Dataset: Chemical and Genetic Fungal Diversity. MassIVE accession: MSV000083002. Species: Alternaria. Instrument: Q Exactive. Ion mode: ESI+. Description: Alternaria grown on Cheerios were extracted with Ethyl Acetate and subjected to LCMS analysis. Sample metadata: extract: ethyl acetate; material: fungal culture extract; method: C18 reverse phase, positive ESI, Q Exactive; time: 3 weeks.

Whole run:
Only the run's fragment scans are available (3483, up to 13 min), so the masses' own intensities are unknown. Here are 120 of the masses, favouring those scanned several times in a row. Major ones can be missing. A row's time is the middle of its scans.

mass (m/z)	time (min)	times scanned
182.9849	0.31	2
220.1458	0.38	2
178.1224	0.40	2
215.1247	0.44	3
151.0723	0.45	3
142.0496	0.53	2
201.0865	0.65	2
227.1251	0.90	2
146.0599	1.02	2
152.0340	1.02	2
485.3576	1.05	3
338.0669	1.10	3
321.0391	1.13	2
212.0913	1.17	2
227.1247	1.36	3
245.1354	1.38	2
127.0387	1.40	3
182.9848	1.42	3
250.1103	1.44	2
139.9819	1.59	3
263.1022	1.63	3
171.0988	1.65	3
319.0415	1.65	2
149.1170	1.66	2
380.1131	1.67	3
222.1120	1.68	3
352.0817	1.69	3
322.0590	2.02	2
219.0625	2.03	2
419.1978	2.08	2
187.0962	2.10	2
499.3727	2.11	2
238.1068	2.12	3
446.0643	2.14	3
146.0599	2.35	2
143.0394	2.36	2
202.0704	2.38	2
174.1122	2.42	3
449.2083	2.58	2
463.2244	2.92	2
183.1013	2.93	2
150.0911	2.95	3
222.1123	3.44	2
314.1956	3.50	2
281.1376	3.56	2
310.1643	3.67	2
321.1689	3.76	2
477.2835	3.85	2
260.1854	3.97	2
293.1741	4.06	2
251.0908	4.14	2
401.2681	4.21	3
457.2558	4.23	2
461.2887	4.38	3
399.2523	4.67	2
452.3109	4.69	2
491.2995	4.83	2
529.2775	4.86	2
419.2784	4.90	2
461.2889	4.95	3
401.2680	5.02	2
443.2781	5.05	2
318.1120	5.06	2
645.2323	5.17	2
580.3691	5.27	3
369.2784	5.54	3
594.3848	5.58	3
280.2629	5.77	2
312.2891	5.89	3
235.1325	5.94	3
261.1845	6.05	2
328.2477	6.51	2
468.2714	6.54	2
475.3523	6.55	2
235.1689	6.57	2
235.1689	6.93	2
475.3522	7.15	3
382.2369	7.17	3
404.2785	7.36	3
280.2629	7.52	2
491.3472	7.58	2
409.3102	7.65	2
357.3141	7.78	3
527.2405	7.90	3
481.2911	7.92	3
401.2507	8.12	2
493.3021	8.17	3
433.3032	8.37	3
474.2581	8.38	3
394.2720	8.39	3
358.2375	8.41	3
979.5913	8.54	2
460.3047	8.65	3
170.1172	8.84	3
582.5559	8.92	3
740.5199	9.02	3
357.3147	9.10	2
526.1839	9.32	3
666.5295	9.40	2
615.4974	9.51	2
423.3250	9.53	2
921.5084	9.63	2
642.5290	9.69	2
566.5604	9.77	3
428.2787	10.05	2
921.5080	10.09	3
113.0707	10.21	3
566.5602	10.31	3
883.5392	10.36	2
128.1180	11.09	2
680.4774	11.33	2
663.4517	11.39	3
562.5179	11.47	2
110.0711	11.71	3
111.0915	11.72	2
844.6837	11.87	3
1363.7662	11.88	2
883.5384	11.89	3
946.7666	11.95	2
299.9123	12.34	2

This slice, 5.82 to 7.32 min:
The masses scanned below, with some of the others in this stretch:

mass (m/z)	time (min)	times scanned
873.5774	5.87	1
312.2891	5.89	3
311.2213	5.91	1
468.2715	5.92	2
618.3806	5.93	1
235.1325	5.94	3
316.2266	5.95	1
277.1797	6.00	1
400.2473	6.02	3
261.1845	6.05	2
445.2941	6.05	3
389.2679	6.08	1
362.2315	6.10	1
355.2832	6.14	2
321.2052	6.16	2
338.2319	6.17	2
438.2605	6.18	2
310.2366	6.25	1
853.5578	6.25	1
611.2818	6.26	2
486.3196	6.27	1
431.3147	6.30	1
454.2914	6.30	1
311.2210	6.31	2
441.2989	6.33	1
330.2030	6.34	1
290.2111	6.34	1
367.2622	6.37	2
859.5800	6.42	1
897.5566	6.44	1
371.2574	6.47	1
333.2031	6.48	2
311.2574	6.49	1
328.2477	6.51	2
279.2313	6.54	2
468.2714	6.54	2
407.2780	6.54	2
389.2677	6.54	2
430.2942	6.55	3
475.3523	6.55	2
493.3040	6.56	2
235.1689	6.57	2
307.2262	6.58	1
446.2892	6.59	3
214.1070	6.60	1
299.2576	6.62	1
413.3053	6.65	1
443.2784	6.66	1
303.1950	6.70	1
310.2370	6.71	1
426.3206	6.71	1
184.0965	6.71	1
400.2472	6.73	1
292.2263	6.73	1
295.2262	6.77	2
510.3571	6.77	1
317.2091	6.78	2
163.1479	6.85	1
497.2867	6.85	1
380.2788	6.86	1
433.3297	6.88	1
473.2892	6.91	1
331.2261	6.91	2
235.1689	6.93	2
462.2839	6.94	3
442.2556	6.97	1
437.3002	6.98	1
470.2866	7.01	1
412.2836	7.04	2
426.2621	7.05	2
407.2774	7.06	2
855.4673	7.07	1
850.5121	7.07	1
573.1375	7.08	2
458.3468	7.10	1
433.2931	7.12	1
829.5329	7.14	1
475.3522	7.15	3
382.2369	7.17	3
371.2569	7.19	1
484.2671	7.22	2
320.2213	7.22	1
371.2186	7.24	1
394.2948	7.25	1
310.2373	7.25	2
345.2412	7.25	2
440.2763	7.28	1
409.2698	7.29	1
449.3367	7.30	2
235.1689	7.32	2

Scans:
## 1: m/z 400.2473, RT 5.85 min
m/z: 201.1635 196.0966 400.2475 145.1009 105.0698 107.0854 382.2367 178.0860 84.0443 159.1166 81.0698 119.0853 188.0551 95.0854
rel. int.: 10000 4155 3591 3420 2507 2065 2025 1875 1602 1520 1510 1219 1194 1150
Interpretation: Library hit: Altersetin; C24H33NO4; [M+H]+; CC=CC=CC1C=CC2CC(C)CCC2C1(C)C(O)=C1C(=O)C(C(C)O)N=C1O. The spectrum does not separate it from CC=CC=CC1C=CC2CC(C)CCC2C1(C)C(=O)c1c(O)[nH]c(C(C)O)c1O. Belongs to Organoheterocyclic compounds / Pyrrolines.
Peak formulas, by exact mass: 400.2475: precursor; 382.2367: C24H32NO3+ (loss of H2O); 201.1635: C15H21+; 196.0966: C10H14NO3+; 178.0860: C10H12NO2+; 159.1166: C12H15+; 145.1009: C11H13+; 119.0853: C9H11+; 107.0854: C8H11+; 105.0698: C8H9+; 95.0854: C7H11+; 84.0443: C4H6NO+; 81.0698: C6H9+

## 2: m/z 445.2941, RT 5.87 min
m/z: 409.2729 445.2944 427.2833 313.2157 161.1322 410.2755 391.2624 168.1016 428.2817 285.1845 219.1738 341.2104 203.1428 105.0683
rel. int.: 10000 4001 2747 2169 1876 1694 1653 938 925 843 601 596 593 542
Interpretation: Composition C27H41O5+; not identified further. Estimated probability 0.99.
Peak formulas, by exact mass: 445.2944: precursor; 427.2833: C27H39O4+ (loss of H2O); 409.2729: C27H37O3+ (loss of 2 H2O); 391.2624: C27H35O2+ (loss of 3 H2O); 341.2104: C22H29O3+; 313.2157: C21H29O2+; 285.1845: C19H25O2+; 219.1738: C15H23O+; 203.1428: C14H19O+; 161.1322: C12H17+

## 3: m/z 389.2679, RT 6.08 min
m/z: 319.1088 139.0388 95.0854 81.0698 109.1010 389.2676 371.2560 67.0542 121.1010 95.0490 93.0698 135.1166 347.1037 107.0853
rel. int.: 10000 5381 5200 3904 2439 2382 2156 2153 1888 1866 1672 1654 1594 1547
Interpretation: Composition C24H37O4+; not identified further. Estimated probability 0.98.
Peak formulas, by exact mass: 389.2676: precursor; 371.2560: C24H35O3+ (loss of H2O); 139.0388: C7H7O3+; 135.1166: C10H15+; 109.1010: C8H13+; 107.0853: C8H11+; 95.0854: C7H11+; 95.0490: C6H7O+; 93.0698: C7H9+; 81.0698: C6H9+; 67.0542: C5H7+

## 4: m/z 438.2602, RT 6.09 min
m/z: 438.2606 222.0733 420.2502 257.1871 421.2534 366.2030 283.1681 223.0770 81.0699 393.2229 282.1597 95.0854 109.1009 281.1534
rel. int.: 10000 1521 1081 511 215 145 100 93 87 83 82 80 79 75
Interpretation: C25H37NNaO4+; most likely C25H37NO4 as [M+Na]+. No structure assigned. Estimated probability 0.98.
Possible structures for C25H37NO4 [M+Na]+ (probability): CC=C(C)C1C=CC2CC(C)CC(C)C2C1C(O)=C1C(=O)NC(CC(C)(C)O)C1=O, p=0.34; CC1CC(C)C2C(C=CC(C3(C)OC3C)C2C(=O)C2=C(O)C(C(C)C)N(C)C2=O)C1, p=0.12; something else, p=0.54
Peak formulas, by exact mass: 438.2606: precursor; 420.2502: C25H35NNaO3+ (loss of H2O); 366.2030: C21H29NNaO3+ (loss of C4H8O); 283.1681: C19H23O2+; 281.1534: C19H21O2+; 257.1871: C16H26NaO+; 222.0733: C9H13NNaO4+; 109.1009: C8H13+; 95.0854: C7H11+; 81.0699: C6H9+

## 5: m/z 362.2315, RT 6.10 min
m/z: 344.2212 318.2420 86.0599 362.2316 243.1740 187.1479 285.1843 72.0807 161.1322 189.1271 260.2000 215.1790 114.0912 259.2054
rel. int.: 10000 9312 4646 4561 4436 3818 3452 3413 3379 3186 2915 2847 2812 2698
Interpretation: C21H32NO4+; most likely C21H31NO4 as [M+H]+. No structure assigned. Estimated probability 0.86.
Peak formulas, by exact mass: 362.2316: precursor; 344.2212: C21H30NO3+ (loss of H2O); 318.2420: C20H32NO2+ (loss of CO2); 285.1843: C19H25O2+ (loss of C2H7NO2); 260.2000: C17H26NO+; 259.2054: C18H27O+; 243.1740: C17H23O+; 215.1790: C16H23+; 189.1271: C13H17O+; 187.1479: C14H19+; 161.1322: C12H17+; 114.0912: C6H12NO+; 86.0599: C4H8NO+; 72.0807: C4H10N+

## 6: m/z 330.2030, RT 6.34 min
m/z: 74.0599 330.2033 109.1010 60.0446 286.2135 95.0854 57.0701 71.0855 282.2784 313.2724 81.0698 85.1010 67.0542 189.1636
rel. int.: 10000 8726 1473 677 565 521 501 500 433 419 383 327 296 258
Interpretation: Composition C18H29NNaO3+; not identified further. Another ion of the same compound would help confirm this. Estimated probability 0.93.
Peak formulas, by exact mass: 330.2033: precursor; 286.2135: C17H29NNaO+ (loss of CO2); 109.1010: C8H13+; 95.0854: C7H11+; 74.0599: C3H8NO+; 71.0855: C5H11+; 60.0446: C2H6NO+; 57.0701: C4H9+

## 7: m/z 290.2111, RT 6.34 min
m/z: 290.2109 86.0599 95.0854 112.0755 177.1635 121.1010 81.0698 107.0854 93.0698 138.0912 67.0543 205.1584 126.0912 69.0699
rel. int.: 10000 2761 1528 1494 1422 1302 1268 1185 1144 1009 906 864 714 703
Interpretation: Composition C18H28NO2+; not identified further. Estimated probability 1.00.
Peak formulas, by exact mass: 290.2109: precursor; 205.1584: C14H21O+ (loss of C4H7NO); 177.1635: C13H21+; 138.0912: C8H12NO+; 126.0912: C7H12NO+; 112.0755: C6H10NO+; 107.0854: C8H11+; 95.0854: C7H11+; 93.0698: C7H9+; 86.0599: C4H8NO+; 81.0698: C6H9+; 69.0699: C5H9+; 67.0543: C5H7+

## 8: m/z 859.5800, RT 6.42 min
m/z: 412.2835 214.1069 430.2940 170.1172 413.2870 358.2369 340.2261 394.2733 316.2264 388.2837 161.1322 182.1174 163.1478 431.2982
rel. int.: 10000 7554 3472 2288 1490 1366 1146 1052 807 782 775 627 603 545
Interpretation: Composition C52H79N2O8+; not identified further. Another ion of the same compound would help confirm this. Estimated probability 0.97.
Peak formulas, by exact mass: 430.2940: C26H40NO4+; 412.2835: C26H38NO3+; 394.2733: C26H36NO2+; 388.2837: C24H38NO3+; 358.2369: C22H32NO3+; 340.2261: C22H30NO2+; 316.2264: C20H30NO2+; 214.1069: C10H16NO4+; 182.1174: C10H16NO2+; 170.1172: C9H16NO2+; 163.1478: C12H19+; 161.1322: C12H17+

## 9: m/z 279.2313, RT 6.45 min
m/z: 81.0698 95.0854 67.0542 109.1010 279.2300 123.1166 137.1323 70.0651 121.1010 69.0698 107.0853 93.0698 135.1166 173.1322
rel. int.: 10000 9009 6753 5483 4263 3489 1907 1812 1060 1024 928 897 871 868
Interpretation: [M+H]+ of FA 18:3, C18H30O2; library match, given at the level the spectrum supports. Belongs to fatty acid.
Peak formulas, by exact mass: 279.2300: precursor; 137.1323: C10H17+; 135.1166: C10H15+; 123.1166: C9H15+; 109.1010: C8H13+; 107.0853: C8H11+; 95.0854: C7H11+; 93.0698: C7H9+; 81.0698: C6H9+; 69.0698: C5H9+; 67.0542: C5H7+

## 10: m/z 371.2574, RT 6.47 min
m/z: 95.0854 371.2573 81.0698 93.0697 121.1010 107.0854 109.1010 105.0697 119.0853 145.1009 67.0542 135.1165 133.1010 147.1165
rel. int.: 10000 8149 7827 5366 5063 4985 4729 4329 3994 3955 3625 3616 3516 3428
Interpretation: Composition C24H35O3+; not identified further. Estimated probability 0.97.
Peak formulas, by exact mass: 371.2573: precursor; 147.1165: C11H15+; 145.1009: C11H13+; 135.1165: C10H15+; 133.1010: C10H13+; 119.0853: C9H11+; 109.1010: C8H13+; 107.0854: C8H11+; 105.0697: C8H9+; 95.0854: C7H11+; 93.0697: C7H9+; 81.0698: C6H9+; 67.0542: C5H7+

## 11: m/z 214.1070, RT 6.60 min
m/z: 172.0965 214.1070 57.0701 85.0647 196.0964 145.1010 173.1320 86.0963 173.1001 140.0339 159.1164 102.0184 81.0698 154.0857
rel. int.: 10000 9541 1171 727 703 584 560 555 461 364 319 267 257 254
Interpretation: Composition C10H16NO4+; not identified further. Estimated probability 1.00.
Peak formulas, by exact mass: 214.1070: precursor; 196.0964: C10H14NO3+ (loss of H2O); 172.0965: C8H14NO3+ (loss of C2H2O); 86.0963: C5H12N+; 85.0647: C5H9O+; 57.0701: C4H9+

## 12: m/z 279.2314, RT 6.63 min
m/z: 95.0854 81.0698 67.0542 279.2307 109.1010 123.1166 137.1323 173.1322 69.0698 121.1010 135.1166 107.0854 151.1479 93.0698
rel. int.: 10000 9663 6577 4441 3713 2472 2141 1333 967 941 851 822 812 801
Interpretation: Composition C18H31O2+; not identified further. Estimated probability 1.00. Class: Fatty Acyls.
Peak formulas, by exact mass: 279.2307: precursor; 151.1479: C11H19+; 137.1323: C10H17+; 135.1166: C10H15+; 123.1166: C9H15+; 109.1010: C8H13+; 107.0854: C8H11+; 95.0854: C7H11+; 93.0698: C7H9+; 81.0698: C6H9+; 69.0698: C5H9+; 67.0542: C5H7+

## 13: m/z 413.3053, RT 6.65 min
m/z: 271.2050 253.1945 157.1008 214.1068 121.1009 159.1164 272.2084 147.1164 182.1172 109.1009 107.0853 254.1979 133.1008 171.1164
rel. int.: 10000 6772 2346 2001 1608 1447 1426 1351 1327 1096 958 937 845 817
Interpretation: Composition C27H41O3+; not identified further. Estimated probability 0.99. Class: Steroids and steroid derivatives.
Peak formulas, by exact mass: 271.2050: C19H27O+; 253.1945: C19H25+; 171.1164: C13H15+; 159.1164: C12H15+; 157.1008: C12H13+; 147.1164: C11H15+; 133.1008: C10H13+; 109.1009: C8H13+; 107.0853: C8H11+

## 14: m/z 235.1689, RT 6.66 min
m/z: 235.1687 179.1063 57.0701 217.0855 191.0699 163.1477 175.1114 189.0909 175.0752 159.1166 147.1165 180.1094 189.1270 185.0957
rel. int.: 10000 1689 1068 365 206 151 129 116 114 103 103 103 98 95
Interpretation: C15H23O2+; most likely C15H22O2 as [M+H]+. No structure assigned. Estimated probability 0.95.
Possible structures for C15H22O2 [M+H]+ (probability): 3,5-Ditert-butyl-4-hydroxybenzaldehyde, CC(C)(C)c1cc(C=O)cc(C(C)(C)C)c1O, p=0.38; 3,5-Di-tert-butylsalicylaldehyde, CC(C)(C)c1cc(C=O)c(O)c(C(C)(C)C)c1, p=0.19; 3,5-Di-tert-butylbenzoic acid, CC(C)(C)c1cc(C(=O)O)cc(C(C)(C)C)c1, p=0.04; something else, p=0.39
Peak formulas, by exact mass: 235.1687: precursor; 189.1270: C13H17O+ (loss of C2H6O); 179.1063: C11H15O2+ (loss of C4H8); 175.1114: C12H15O+ (loss of C3H8O); 163.1477: C12H19+ (loss of C3H4O2); 159.1166: C12H15+ (loss of C3H8O2); 147.1165: C11H15+ (loss of C4H8O2); 57.0701: C4H9+

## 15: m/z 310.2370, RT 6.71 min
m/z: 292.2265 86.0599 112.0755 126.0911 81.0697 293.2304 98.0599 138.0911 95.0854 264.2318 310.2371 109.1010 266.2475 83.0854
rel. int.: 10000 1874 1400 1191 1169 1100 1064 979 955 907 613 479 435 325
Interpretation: Composition C18H32NO3+; not identified further. Estimated probability 1.00.
Peak formulas, by exact mass: 310.2371: precursor; 292.2265: C18H30NO2+ (loss of H2O); 266.2475: C17H32NO+ (loss of CO2); 264.2318: C17H30NO+ (loss of CH2O2); 138.0911: C8H12NO+; 126.0911: C7H12NO+; 112.0755: C6H10NO+; 109.1010: C8H13+; 98.0599: C5H8NO+; 95.0854: C7H11+; 86.0599: C4H8NO+; 81.0697: C6H9+

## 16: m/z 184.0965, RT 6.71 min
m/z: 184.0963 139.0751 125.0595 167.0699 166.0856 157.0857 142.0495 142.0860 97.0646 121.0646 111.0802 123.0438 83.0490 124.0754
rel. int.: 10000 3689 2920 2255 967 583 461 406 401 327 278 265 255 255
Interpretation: C9H14NO3+; most likely C9H13NO3 as [M+H]+. No structure assigned. Estimated probability 0.92.
Possible structures for C9H13NO3 [M+H]+ (probability): 3-Aipta, CC(=O)C1=C(O)C(C(C)C)NC1=O, p=0.15; something else, p=0.85
Peak formulas, by exact mass: 184.0963: precursor; 167.0699: C9H11O3+ (loss of NH3); 166.0856: C9H12NO2+ (loss of H2O); 157.0857: C8H13O3+ (loss of HCN); 142.0860: C7H12NO2+ (loss of C2H2O); 142.0495: C6H8NO3+ (loss of C3H6); 139.0751: C8H11O2+ (loss of CH3NO); 125.0595: C7H9O2+ (loss of C2H5NO); 124.0754: C7H10NO+ (loss of C2H4O2); 123.0438: C7H7O2+ (loss of C2H7NO); 121.0646: C8H9O+ (loss of CH5NO2); 111.0802: C7H11O+ (loss of C2H3NO2); 97.0646: C6H9O+ (loss of C3H5NO2); 83.0490: C5H7O+

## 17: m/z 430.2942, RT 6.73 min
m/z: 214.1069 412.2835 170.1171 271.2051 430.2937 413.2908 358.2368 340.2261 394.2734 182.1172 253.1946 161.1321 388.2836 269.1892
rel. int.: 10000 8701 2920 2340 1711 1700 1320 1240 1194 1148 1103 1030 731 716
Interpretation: C26H39NO4, [M+H]+: CCC(C)c1c(O)c(C(=O)C2C3C(C)CC(C)CC3C=CC2C2(C)OC2C)c(O)n1C or an isomer (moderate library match).
Peak formulas, by exact mass: 430.2937: precursor; 412.2835: C26H38NO3+ (loss of H2O); 394.2734: C26H36NO2+ (loss of 2 H2O); 388.2836: C24H38NO3+ (loss of C2H2O); 358.2368: C22H32NO3+ (loss of C4H8O); 340.2261: C22H30NO2+ (loss of C4H10O2); 214.1069: C10H16NO4+; 182.1172: C10H16NO2+; 170.1171: C9H16NO2+; 161.1321: C12H17+

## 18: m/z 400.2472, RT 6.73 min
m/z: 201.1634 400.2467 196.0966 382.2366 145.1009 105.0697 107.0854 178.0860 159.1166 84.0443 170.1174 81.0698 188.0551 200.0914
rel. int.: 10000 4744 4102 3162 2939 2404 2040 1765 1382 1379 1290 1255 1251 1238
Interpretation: Level 3: C24H33NO4 | [M+H]+ | Altersetin or isomer | CC=CC=CC1C=CC2CC(C)CCC2C1(C)C(O)=C1C(=O)C(C(C)O)N=C1O Could also be CC=CC=CC1C=CC2CC(C)CCC2C1(C)C(=O)c1c(O)[nH]c(C(C)O)c1O. Belongs to Pyrrolines.
Peak formulas, by exact mass: 400.2467: precursor; 382.2366: C24H32NO3+ (loss of H2O); 201.1634: C15H21+; 196.0966: C10H14NO3+; 178.0860: C10H12NO2+; 159.1166: C12H15+; 145.1009: C11H13+; 107.0854: C8H11+; 105.0697: C8H9+; 84.0443: C4H6NO+; 81.0698: C6H9+

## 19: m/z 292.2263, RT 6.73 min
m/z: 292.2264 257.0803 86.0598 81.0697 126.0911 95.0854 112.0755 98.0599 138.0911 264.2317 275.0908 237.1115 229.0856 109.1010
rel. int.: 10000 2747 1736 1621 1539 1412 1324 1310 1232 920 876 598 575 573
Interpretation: Best ion formula, uncertain: C18H30NO2+. Estimated probability 0.69.
Peak formulas, by exact mass: 292.2264: precursor; 264.2317: C17H30NO+ (loss of CO); 138.0911: C8H12NO+; 126.0911: C7H12NO+; 112.0755: C6H10NO+; 109.1010: C8H13+; 98.0599: C5H8NO+; 95.0854: C7H11+; 86.0598: C4H8NO+; 81.0697: C6H9+

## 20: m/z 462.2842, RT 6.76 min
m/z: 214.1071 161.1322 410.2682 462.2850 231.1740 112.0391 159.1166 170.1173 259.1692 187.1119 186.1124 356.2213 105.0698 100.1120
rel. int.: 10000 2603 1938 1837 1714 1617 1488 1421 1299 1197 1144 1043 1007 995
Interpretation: C26H40NO6+; most likely C26H39NO6 as [M+H]+. No structure assigned. Estimated probability 0.92.
Peak formulas, by exact mass: 462.2850: precursor; 356.2213: C22H30NO3+; 259.1692: C17H23O2+; 231.1740: C16H23O+; 214.1071: C10H16NO4+; 187.1119: C13H15O+; 186.1124: C9H16NO3+; 170.1173: C9H16NO2+; 161.1322: C12H17+; 159.1166: C12H15+; 112.0391: C5H6NO2+; 105.0698: C8H9+; 100.1120: C6H14N+

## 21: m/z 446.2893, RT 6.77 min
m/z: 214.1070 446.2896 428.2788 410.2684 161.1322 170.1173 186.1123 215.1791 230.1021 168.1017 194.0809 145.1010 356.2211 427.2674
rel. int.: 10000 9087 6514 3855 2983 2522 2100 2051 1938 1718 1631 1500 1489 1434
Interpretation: C26H40NO5+; most likely C26H39NO5 as [M+H]+. No structure assigned. Estimated probability 0.93.
Peak formulas, by exact mass: 446.2896: precursor; 428.2788: C26H38NO4+ (loss of H2O); 410.2684: C26H36NO3+ (loss of 2 H2O); 356.2211: C22H30NO3+ (loss of C4H10O2); 230.1021: C10H16NO5+; 215.1791: C16H23+; 214.1070: C10H16NO4+; 194.0809: C10H12NO3+; 186.1123: C9H16NO3+; 170.1173: C9H16NO2+; 168.1017: C9H14NO2+; 161.1322: C12H17+; 145.1010: C11H13+

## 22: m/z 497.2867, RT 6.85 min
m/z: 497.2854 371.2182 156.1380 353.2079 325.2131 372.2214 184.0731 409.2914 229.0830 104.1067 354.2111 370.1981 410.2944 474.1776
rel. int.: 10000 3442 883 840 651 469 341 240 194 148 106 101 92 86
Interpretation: C28H42NaO6+; most likely C28H42O6 as [M+Na]+. No structure assigned. Estimated probability 0.83. Class: Prenol lipids.
Peak formulas, by exact mass: 497.2854: precursor; 371.2182: C21H32NaO4+; 353.2079: C21H30NaO3+; 325.2131: C20H30NaO2+; 229.0830: C12H14NaO3+

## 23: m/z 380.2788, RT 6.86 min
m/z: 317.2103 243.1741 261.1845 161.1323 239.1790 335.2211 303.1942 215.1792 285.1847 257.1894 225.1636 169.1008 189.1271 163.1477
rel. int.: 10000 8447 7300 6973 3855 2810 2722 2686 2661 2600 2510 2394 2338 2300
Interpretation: Best ion formula, uncertain: C22H38NO4+. Estimated probability 0.87.
Possible structures for C22H34O4 [M+NH4]+ (probability): Linearol, C=C1CC23CC1CCC2C1(C)CCC(O)C(C)(COC(C)=O)C1CC3O, p=0.14; Annosquamosin A (terpene), CC(=O)OCC1(O)CC23CCC4C(C)(C=O)CCCC4(C)C2CCC1C3, p=0.07; something else, p=0.79
Peak formulas, by exact mass: 335.2211: C20H31O4+ (loss of C2H7N); 317.2103: C20H29O3+; 303.1942: C19H27O3+; 285.1847: C19H25O2+; 261.1845: C17H25O2+; 215.1792: C16H23+; 189.1271: C13H17O+; 169.1008: C13H13+; 163.1477: C12H19+; 161.1323: C12H17+

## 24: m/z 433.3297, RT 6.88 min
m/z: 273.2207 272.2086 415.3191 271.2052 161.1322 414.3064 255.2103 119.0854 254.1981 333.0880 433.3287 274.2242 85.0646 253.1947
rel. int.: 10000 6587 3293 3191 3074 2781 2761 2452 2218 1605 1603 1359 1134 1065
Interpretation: Best ion formula, uncertain: C27H45O4+. Another ion of the same compound would help confirm this. Estimated probability 0.78.
Peak formulas, by exact mass: 433.3287: precursor; 415.3191: C27H43O3+ (loss of H2O); 273.2207: C19H29O+; 271.2052: C19H27O+; 255.2103: C19H27+; 161.1322: C12H17+; 119.0854: C9H11+; 85.0646: C5H9O+

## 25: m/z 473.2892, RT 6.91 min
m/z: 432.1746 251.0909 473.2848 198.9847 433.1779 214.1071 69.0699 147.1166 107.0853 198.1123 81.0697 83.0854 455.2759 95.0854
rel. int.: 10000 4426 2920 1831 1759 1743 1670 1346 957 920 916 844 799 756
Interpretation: Composition C28H41O6+; not identified further. Some main peaks are unassigned, so the spectrum may be mixed.

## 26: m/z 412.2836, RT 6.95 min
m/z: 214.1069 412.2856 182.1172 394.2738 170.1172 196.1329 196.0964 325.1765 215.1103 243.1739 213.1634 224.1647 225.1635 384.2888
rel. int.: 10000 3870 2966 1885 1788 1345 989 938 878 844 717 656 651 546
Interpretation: Composition C26H38NO3+; not identified further.

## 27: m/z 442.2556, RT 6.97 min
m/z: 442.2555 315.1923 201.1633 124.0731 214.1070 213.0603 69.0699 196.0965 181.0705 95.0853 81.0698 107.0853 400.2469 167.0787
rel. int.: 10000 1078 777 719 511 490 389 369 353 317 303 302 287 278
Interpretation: Best ion formula, uncertain: C24H37NNaO5+. Estimated probability 0.56.
Peak formulas, by exact mass: 442.2555: precursor; 400.2469: C24H34NO4+; 315.1923: C18H28NaO3+; 214.1070: C10H16NO4+; 201.1633: C15H21+; 196.0965: C10H14NO3+; 124.0731: C5H11NNaO+; 107.0853: C8H11+; 95.0853: C7H11+; 81.0698: C6H9+; 69.0699: C5H9+

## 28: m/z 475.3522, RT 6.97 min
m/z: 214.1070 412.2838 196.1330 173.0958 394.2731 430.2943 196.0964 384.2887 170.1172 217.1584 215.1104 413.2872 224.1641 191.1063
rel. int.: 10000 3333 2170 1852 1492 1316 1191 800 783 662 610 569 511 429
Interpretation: Precursor loses C2H7N to 430.2943. Ranked ion formulas (unconfirmed): C28H47N2O4+, score 0.81. If right, neutral C28H46N2O4, [M+H]+. If C28H47N2O4+: assigned ions: 430.2943 C26H40NO4+, 412.2838 C26H38NO3+, 394.2731 C26H36NO2+, 384.2887 C25H38NO2+, 224.1641 C13H22NO2+, 217.1584 C15H21O+, 214.1070 C10H16NO4+, 196.1330 C11H18NO2+, 196.0964 C10H14NO3+, 191.1063 C12H15O2+, 173.0958 C12H13O+, 170.1172 C9H16NO2+. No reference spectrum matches.

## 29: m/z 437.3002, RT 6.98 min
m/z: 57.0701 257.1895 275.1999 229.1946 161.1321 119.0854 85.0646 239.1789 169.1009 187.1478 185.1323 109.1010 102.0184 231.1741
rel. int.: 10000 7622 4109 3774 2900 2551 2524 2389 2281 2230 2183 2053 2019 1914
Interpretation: C24H41N2O5+; most likely C24H37NO5 as [M+NH4]+. No structure assigned. Estimated probability 0.82.
Peak formulas, by exact mass: 275.1999: C18H27O2+; 257.1895: C18H25O+; 239.1789: C18H23+; 231.1741: C16H23O+; 229.1946: C17H25+; 187.1478: C14H19+; 185.1323: C14H17+; 169.1009: C13H13+; 161.1321: C12H17+; 119.0854: C9H11+; 109.1010: C8H13+; 102.0184: C3H4NO3+; 85.0646: C5H9O+; 57.0701: C4H9+

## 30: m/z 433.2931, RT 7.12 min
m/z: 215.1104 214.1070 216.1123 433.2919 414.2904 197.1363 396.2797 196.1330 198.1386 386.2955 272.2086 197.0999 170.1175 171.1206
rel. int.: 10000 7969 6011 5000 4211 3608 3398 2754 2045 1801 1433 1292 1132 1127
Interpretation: Small ions: 170.1175 C9H16NO2+. Formula: undetermined. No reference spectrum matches.

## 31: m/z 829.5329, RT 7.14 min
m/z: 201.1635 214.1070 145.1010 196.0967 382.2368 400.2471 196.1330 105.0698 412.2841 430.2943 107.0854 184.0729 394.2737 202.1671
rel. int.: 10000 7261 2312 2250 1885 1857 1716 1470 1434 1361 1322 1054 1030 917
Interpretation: Small ions: 145.1010 C11H13+, 107.0854 C8H11+, 105.0698 C8H9+. Formula: undetermined. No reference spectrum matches.

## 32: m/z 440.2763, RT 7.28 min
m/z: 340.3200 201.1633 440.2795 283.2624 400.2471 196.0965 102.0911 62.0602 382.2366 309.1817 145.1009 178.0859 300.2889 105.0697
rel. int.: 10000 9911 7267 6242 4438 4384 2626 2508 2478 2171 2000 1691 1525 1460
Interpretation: Small ions: 145.1009 C11H13+, 105.0697 C8H9+, 102.0911 C5H12NO+, 62.0602 C2H8NO+. Formula: undetermined. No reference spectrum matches.

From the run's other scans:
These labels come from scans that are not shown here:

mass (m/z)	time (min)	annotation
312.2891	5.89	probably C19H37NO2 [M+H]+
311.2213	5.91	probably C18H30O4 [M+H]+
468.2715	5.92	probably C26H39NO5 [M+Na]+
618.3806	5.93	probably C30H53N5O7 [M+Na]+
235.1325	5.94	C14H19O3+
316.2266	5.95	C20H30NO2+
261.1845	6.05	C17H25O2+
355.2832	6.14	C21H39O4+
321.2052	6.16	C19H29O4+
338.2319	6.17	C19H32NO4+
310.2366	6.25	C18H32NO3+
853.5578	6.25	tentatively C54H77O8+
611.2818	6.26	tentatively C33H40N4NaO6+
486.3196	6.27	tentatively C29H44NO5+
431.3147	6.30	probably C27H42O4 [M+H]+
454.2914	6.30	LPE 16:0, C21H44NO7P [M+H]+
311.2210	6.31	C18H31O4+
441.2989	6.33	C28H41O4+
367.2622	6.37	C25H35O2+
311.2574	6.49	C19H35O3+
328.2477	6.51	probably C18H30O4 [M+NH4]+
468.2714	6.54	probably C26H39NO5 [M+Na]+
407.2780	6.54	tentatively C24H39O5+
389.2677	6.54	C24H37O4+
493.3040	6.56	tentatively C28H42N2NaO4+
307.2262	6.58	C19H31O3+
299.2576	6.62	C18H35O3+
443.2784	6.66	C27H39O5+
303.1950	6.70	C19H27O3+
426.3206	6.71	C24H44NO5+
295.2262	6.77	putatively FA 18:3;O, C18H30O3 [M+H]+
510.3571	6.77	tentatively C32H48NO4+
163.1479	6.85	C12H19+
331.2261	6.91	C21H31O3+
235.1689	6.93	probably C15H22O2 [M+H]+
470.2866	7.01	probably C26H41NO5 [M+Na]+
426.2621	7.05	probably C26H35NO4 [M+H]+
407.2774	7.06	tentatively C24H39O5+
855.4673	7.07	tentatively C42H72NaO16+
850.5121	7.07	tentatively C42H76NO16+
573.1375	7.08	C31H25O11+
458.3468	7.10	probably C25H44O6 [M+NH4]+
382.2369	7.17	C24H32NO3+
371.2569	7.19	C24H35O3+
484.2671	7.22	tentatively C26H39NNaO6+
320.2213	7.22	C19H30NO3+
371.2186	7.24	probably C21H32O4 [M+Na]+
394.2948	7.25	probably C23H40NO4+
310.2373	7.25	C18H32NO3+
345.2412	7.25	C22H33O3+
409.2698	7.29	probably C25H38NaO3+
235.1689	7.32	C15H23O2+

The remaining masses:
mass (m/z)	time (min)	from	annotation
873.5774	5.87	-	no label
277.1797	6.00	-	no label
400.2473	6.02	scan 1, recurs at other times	putatively Altersetin or an isomer, C24H33NO4 [M+H]+ (perhaps background, or a peak's tail)
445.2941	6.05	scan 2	C27H41O5+
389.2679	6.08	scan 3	C24H37O4+
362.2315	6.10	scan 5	probably C21H31NO4 [M+H]+
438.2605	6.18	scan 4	probably C25H37NO4 [M+Na]+
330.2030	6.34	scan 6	probably C18H29NNaO3+
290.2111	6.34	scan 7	C18H28NO2+
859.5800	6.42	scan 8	probably C52H79N2O8+
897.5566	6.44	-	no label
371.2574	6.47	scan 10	C24H35O3+
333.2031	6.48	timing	probably [M+Na]+ of the molecule that gives 328.2477 (C18H30O4)
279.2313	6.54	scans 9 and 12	putatively FA 18:3, C18H30O2 [M+H]+
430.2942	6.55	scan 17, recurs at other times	tentatively CCC(C)c1c(O)c(C(=O)C2C3C(C)CC(C)CC3C=CC2C2(C)OC2C)c(O)n1C or an isomer, C26H39NO4 [M+H]+ (perhaps background, or a peak's tail)
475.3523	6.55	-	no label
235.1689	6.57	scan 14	probably C15H22O2 [M+H]+
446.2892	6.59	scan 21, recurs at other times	probably C26H39NO5 [M+H]+ (perhaps background, or a peak's tail)
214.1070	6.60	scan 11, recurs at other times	C10H16NO4+ (perhaps background, or a peak's tail)
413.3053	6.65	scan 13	C27H41O3+
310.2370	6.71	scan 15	C18H32NO3+
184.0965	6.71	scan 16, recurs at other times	probably C9H13NO3 [M+H]+ (perhaps background, or a peak's tail)
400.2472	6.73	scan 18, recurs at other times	tentatively Altersetin or an isomer, C24H33NO4 [M+H]+ (perhaps background, or a peak's tail)
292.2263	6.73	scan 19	tentatively C18H30NO2+
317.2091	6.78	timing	probably [M+Na]+ of the molecule that gives 295.2262 (putatively FA 18:3;O)
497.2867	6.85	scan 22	probably C28H42O6 [M+Na]+
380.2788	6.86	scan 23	tentatively C22H38NO4+
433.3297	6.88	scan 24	tentatively C27H45O4+
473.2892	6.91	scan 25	probably C28H41O6+ (the spectrum may be mixed)
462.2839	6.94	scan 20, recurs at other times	probably C26H39NO6 [M+H]+ (perhaps background, or a peak's tail)
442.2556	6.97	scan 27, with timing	probably [M+Na]+ of the molecule that gives 437.3002 (C24H37NO5)
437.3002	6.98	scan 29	probably C24H37NO5 [M+NH4]+
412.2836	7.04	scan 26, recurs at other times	probably C26H38NO3+ (perhaps background, or a peak's tail)
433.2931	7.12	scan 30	no label
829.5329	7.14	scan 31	no label
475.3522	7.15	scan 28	no label
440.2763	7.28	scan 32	no label
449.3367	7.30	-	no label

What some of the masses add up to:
- At 6.51 min, 2 masses probably come from one molecule, C18H30O4: 328.2477 [M+NH4]+ and 333.2031 [M+Na]+.
- At 6.77 min, 2 masses probably come from one molecule, putatively FA 18:3;O (C18H30O3): 295.2262 [M+H]+ and 317.2091 [M+Na]+.
- At 6.98 min, 2 masses probably come from one molecule, C24H37NO5: 437.3002 [M+NH4]+ and 442.2556 [M+Na]+.